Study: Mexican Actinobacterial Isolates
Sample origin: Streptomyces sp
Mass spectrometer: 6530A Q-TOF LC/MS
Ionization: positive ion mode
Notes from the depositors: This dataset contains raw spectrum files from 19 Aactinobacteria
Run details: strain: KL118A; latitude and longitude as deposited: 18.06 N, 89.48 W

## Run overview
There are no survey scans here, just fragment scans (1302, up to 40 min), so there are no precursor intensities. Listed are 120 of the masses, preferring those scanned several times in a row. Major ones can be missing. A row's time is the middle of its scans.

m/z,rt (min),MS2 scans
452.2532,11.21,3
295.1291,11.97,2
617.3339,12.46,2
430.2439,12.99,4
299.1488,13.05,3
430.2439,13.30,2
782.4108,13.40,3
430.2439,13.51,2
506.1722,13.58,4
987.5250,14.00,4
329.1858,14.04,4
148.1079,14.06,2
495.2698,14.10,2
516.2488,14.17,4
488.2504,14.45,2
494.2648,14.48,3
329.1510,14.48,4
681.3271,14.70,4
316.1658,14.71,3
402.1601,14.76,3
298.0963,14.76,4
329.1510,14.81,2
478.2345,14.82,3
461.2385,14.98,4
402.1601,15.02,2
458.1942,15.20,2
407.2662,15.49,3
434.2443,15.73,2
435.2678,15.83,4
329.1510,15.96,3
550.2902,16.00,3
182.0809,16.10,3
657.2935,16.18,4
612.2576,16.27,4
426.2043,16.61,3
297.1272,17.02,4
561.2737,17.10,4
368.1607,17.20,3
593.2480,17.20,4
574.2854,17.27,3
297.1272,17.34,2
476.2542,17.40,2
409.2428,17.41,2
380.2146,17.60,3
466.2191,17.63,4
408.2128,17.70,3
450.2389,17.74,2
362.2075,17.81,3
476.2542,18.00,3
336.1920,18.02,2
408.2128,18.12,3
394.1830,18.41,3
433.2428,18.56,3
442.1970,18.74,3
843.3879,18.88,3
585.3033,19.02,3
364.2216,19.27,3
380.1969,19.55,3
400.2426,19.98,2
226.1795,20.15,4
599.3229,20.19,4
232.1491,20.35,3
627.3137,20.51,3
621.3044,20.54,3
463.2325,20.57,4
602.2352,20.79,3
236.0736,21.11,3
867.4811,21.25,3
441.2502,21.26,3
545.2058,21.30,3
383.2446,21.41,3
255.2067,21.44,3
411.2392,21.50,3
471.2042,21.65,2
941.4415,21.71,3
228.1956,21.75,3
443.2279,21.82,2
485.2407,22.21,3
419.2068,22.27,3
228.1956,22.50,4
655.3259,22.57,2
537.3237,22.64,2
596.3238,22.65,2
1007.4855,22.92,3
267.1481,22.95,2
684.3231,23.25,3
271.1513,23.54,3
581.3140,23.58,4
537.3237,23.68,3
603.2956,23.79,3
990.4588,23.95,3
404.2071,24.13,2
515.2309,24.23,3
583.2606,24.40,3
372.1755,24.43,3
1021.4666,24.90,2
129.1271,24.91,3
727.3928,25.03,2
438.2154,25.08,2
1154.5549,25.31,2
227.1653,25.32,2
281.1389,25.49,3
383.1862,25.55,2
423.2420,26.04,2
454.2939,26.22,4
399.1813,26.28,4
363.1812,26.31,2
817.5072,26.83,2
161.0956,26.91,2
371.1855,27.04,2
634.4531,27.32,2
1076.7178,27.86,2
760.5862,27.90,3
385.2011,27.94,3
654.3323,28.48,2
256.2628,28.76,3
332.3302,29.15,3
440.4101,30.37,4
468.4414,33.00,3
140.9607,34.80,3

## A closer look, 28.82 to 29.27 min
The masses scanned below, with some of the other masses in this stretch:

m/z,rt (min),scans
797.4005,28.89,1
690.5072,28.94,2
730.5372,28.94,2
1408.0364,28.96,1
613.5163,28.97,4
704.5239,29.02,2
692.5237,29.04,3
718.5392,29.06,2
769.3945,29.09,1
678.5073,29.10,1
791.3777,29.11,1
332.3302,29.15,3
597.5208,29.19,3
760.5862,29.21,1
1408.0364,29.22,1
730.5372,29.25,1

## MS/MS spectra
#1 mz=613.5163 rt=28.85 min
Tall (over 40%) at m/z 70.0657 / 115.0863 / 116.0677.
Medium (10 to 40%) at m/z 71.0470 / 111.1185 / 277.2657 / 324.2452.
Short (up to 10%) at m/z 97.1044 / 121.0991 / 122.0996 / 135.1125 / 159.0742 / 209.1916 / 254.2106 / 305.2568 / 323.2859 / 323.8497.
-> The ion is C35H69N2O6+. Likely class: Carboxylic acids and derivatives.
Peaks:
- 305.2568: C19H33N2O+
- 254.2106: C15H28NO2+
- 159.0742: C6H11N2O3+
- 135.1125: C5H15N2O2+
- 121.0991: C9H13+
- 115.0863: C5H11N2O+
- 71.0470: C4H7O+
- 70.0657: C4H8N+

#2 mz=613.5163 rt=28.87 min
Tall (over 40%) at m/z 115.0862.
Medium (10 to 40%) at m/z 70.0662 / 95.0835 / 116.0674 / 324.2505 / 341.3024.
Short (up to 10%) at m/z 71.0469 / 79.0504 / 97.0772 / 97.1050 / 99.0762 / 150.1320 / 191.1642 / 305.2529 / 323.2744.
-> Ion C35H69N2O6+, likely [M+H]+ of C35H68N2O6; structure open. Likely class: Carboxylic acids and derivatives.
Peaks:
- 341.3024: C21H41O3+
- 324.2505: C19H34NO3+
- 323.2744: C24H35+
- 191.1642: C10H23O3+
- 115.0862: C5H11N2O+
- 97.0772: C5H9N2+
- 95.0835: C7H11+
- 71.0469: C4H7O+
- 70.0662: C4H8N+
Possible structures for C35H68N2O6 [M+H]+ (probability):
- CCCCCCCCCCCCCC(O)CC(=O)OC(CCCCCCCCCCC)CC(=O)NC(CCCN)C(=O)O (in silico) (13%)
- CC(C)CCCCCCCCCCC(O)CC(=O)OC(CCCCCCCCC(C)C)CC(=O)NC(CCCN)C(=O)O (in silico) (7%)
- none of these (80%)

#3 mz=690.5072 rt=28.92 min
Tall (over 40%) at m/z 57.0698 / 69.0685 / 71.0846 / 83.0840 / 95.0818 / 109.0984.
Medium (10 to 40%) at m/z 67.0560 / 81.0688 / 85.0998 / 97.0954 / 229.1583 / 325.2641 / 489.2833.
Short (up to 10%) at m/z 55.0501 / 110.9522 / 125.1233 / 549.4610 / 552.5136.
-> The ion is C37H73NO8P+. Likely class: Glycerophospholipids.
Peaks:
- 549.4610: C31H66O5P+
- 229.1583: C16H21O+
- 85.0998: C6H13+
- 83.0840: C6H11+
- 81.0688: C6H9+
- 71.0846: C5H11+
- 69.0685: C5H9+
- 57.0698: C4H9+

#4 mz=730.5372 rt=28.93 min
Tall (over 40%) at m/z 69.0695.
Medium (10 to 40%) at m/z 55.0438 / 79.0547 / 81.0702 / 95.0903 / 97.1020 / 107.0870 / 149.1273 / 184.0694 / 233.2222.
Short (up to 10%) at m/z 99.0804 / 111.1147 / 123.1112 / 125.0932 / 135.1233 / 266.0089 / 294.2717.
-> Ion C40H77NO8P+, likely [M+H]+ of C40H76NO8P; structure open. Likely class: Glycerophospholipids.
Peaks:
- 233.2222: C17H29+
- 111.1147: C8H15+
- 99.0804: C6H11O+
- 97.1020: C7H13+
- 81.0702: C6H9+
- 79.0547: C6H7+
- 69.0695: C5H9+

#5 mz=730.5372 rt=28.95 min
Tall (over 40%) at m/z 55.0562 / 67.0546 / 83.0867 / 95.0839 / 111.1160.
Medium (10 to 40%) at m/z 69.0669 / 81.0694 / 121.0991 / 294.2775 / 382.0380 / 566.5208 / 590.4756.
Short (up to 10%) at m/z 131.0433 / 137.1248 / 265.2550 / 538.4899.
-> Ion C40H77NO8P+, likely [M+H]+ of C40H76NO8P; structure open.
Peaks:
- 590.4756: C36H64NO5+
- 566.5208: C39H68NO+
- 538.4899: C37H64NO+
- 294.2775: C19H36NO+
- 121.0991: C9H13+
- 111.1160: C8H15+
- 95.0839: C7H11+
- 83.0867: C6H11+
- 81.0694: C6H9+
- 67.0546: C5H7+
Possible structures for C40H73O8P [M+NH4]+ (probability):
- CCCC=CCCCCCCCC(=O)OCC(COP(=O)(O)OCC)OC(=O)CCCCCCCCCCCC=CCC=CCCCCC (12%)
- CCCCCC=CCCCCCCCC(=O)OCC(COP(=O)(O)OC)OC(=O)CCCCCCCCCC=CCC=CCCCCCC (8%)
- none of these (80%)

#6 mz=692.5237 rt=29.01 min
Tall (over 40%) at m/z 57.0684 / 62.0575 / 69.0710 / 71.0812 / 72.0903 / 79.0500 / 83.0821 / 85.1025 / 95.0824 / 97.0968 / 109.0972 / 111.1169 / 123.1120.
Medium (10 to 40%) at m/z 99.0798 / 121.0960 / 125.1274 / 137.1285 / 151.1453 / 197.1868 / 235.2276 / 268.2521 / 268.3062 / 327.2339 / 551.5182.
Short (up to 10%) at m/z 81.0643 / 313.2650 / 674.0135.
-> The ion is C37H75NO8P+. Some main peaks are unassigned, so the spectrum may be mixed.

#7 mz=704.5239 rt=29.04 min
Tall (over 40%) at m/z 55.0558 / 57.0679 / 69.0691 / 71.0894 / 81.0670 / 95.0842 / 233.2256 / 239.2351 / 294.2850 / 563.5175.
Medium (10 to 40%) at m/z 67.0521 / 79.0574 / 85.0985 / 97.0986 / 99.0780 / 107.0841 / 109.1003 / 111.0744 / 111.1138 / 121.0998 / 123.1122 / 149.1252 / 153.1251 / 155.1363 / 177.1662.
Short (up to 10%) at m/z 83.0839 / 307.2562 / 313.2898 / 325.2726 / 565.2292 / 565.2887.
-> Ion C38H75NO8P+, likely [M+NH4]+ of C38H71O8P; structure open. Likely class: Glycerophospholipids.
Peaks:
- 563.5175: C33H72O4P+
- 325.2726: C20H37O3+
- 313.2898: C23H37+
- 239.2351: C16H31O+
- 233.2256: C17H29+
- 153.1251: C10H17O+
- 121.0998: C9H13+
- 109.1003: C8H13+
- 107.0841: C8H11+
- 99.0780: C6H11O+
- 97.0986: C7H13+
- 95.0842: C7H11+
- 83.0839: C6H11+
- 69.0691: C5H9+
- 67.0521: C5H7+
- 57.0679: C4H9+
Possible structures for C38H74NO8P [M+H]+ (probability):
- CCCCCCCCCCCCCCCC(=O)OCC(COP(=O)(O)OCCN)OC(=O)CCCCCCCC1CC1CCCCCC (6%)
- none of these (94%)

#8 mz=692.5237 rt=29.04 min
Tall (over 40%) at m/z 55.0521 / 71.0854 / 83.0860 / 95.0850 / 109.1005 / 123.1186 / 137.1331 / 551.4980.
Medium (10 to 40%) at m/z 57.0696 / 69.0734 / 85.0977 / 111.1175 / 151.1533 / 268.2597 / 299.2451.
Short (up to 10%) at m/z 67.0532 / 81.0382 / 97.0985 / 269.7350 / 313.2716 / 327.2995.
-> Level 3: PE 32:0 | C37H74NO8P | [M+H]+. Sum composition; the individual chains are not resolved.
Peaks:
- 551.4980: C35H67O4+
- 327.2995: C24H39+
- 313.2716: C19H37O3+
- 268.2597: C17H34NO+
- 137.1331: C10H17+
- 111.1175: C8H15+
- 109.1005: C8H13+
- 95.0850: C7H11+
- 83.0860: C6H11+
- 71.0854: C5H11+
- 67.0532: C5H7+
- 57.0696: C4H9+
- 55.0521: C4H7+

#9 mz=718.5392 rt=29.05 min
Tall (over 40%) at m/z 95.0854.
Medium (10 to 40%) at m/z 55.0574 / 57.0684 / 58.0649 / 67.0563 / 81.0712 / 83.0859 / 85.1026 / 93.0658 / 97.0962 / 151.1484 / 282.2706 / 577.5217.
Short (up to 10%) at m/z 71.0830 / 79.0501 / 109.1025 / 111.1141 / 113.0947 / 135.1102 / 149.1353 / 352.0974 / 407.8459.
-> [M+H]+ of PE 34:1, C39H76NO8P.
Peaks:
- 151.1484: C11H19+
- 113.0947: C7H13O+
- 95.0854: C7H11+
- 83.0859: C6H11+
- 81.0712: C6H9+
- 58.0649: C3H8N+
- 57.0684: C4H9+

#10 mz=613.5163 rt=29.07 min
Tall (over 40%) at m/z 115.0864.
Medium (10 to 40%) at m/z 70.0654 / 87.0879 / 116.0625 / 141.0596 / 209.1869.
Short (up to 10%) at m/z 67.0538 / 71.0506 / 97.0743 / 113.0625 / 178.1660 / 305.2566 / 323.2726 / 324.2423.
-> Best ion formula, uncertain: C35H69N2O6+. Likely class: Carboxylic acids and derivatives. A better scan would help confirm this.
Peaks:
- 323.2726: C24H35+
- 305.2566: C19H33N2O+
- 209.1869: C14H25O+
- 115.0864: C5H11N2O+
- 97.0743: C5H9N2+
- 71.0506: C4H7O+
- 70.0654: C4H8N+
- 67.0538: C5H7+

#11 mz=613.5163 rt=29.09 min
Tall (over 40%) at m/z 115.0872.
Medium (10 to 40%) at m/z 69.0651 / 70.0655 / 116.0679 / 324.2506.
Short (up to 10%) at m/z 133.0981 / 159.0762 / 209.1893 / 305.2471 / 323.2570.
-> The ion is C35H69N2O6+. Likely class: Carboxylic acids and derivatives.
Peaks:
- 324.2506: C19H34NO3+
- 323.2570: C20H35O3+
- 305.2471: C20H33O2+
- 209.1893: C14H25O+
- 159.0762: C6H11N2O3+
- 133.0981: C5H13N2O2+
- 116.0679: C5H10NO2+
- 115.0872: C5H11N2O+
- 70.0655: C4H8N+

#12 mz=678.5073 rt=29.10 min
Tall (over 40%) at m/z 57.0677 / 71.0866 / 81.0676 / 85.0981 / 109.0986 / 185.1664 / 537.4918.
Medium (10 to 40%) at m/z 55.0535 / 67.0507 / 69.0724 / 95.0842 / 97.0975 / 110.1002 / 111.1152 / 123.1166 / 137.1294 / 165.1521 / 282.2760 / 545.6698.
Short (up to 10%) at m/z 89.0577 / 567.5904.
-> Lipid: PE 31:0 (C36H72NO8P, [M+H]+).
Peaks:
- 282.2760: C18H36NO+
- 123.1166: C9H15+
- 111.1152: C8H15+
- 109.0986: C8H13+
- 95.0842: C7H11+
- 81.0676: C6H9+
- 71.0866: C5H11+
- 57.0677: C4H9+
- 55.0535: C4H7+

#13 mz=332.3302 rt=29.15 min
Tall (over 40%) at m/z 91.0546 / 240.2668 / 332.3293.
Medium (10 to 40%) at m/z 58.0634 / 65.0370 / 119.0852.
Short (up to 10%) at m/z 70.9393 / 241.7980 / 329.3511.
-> [M]+ of C23H42N; a weak lead is Benzyl-dimethyl-tetradecylammonium, CCCCCCCCCCCCCC[N+](C)(C)Cc1ccccc1 or something close to it. Likely class: Benzene and substituted derivatives.
Peaks:
- 332.3293: precursor
- 240.2668: C16H34N+ (C7H8 lost)
- 119.0852: C9H11+
- 91.0546: C7H7+
- 65.0370: C5H5+
- 58.0634: C3H8N+

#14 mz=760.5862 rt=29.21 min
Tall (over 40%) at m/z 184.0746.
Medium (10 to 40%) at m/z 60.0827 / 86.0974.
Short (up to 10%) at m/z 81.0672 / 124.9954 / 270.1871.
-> PC 34:1, C42H82NO8P, [M+H]+; phosphatidylcholine by its class-specific fragments. Sum composition; the individual chains are not resolved.
Peaks:
- 184.0746: C12H10NO+
- 86.0974: C5H12N+

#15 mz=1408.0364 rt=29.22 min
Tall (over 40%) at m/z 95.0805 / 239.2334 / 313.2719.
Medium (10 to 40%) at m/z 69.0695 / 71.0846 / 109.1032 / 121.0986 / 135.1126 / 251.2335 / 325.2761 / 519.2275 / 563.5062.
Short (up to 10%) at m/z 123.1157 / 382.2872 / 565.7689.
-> Best ion formula, uncertain: C76H149N2O16P2+. Likely class: Glycerophospholipids. Another ion of the same compound would help confirm this.
Peaks:
- 251.2335: C17H31O+
- 239.2334: C16H31O+
- 135.1126: C5H15N2O2+
- 123.1157: C9H15+
- 121.0986: C9H13+
- 71.0846: C5H11+
- 69.0695: C5H9+

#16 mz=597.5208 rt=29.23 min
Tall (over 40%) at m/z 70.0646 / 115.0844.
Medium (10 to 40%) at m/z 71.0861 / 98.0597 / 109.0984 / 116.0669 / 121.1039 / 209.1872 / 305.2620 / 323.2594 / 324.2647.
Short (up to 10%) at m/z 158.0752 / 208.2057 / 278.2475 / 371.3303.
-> Ion C35H69N2O5+, likely [M+H]+ of C35H68N2O5; structure open. Likely class: Carboxylic acids and derivatives.
Peaks:
- 324.2647: C23H34N+
- 278.2475: C18H32NO+
- 209.1872: C14H25O+
- 208.2057: C14H26N+
- 115.0844: C5H11N2O+
- 98.0597: C5H8NO+
- 71.0861: C5H11+
- 70.0646: C4H8N+
Possible structures for C35H68N2O5 [M+H]+ (probability):
- CCCCCCCCCCCCCCCC(=O)OC(CCCCCCCCCCC)CC(=O)NC(CCCN)C(=O)O (in silico) (17%)
- CCCCCCCCCCCCCCCC(=O)OC(CCCCCC)CCCCCCC(=O)NC(CCCN)C(=O)O (13%)
- none of these (70%)

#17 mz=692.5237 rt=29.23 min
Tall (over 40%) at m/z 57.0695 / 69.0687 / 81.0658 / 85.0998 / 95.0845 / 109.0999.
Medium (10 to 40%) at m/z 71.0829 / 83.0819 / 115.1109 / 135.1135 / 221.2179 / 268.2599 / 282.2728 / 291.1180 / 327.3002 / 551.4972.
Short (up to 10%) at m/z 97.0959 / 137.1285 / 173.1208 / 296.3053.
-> Ion C37H75NO8P+, likely [M+H]+ of C37H74NO8P; structure open. Likely class: Glycerophospholipids.
Peaks:
- 551.4972: C35H67O4+
- 327.3002: C24H39+
- 268.2599: C17H34NO+
- 115.1109: C7H15O+
- 109.0999: C8H13+
- 95.0845: C7H11+
- 85.0998: C6H13+
- 69.0687: C5H9+
- 57.0695: C4H9+

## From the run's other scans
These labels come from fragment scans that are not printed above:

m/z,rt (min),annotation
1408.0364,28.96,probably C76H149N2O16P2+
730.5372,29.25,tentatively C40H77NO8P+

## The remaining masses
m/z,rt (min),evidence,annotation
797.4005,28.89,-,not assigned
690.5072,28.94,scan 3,C37H73NO8P+
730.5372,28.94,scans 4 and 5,probably C40H76NO8P [M+H]+
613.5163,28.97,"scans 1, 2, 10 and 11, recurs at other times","probably C35H68N2O6 [M+H]+ (perhaps background, or a peak's tail)"
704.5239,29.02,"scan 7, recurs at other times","probably C38H71O8P [M+NH4]+ (perhaps background, or a peak's tail)"
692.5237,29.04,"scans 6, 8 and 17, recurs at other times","PE 32:0, C37H74NO8P [M+H]+ (perhaps background, or a peak's tail)"
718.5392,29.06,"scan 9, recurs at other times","PE 34:1, C39H76NO8P [M+H]+ (perhaps background, or a peak's tail)"
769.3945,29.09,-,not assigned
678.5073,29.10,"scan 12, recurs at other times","PE 31:0, C36H72NO8P [M+H]+ (perhaps background, or a peak's tail)"
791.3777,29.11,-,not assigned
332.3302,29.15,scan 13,"tentatively Benzyl-dimethyl-tetradecylammonium or an isomer, C23H42N [M]+, usually a lab contaminant"
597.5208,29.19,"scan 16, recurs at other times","probably C35H68N2O5 [M+H]+ (perhaps background, or a peak's tail)"
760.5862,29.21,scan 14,"PC 34:1, C42H82NO8P [M+H]+"
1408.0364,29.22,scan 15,tentatively C76H149N2O16P2+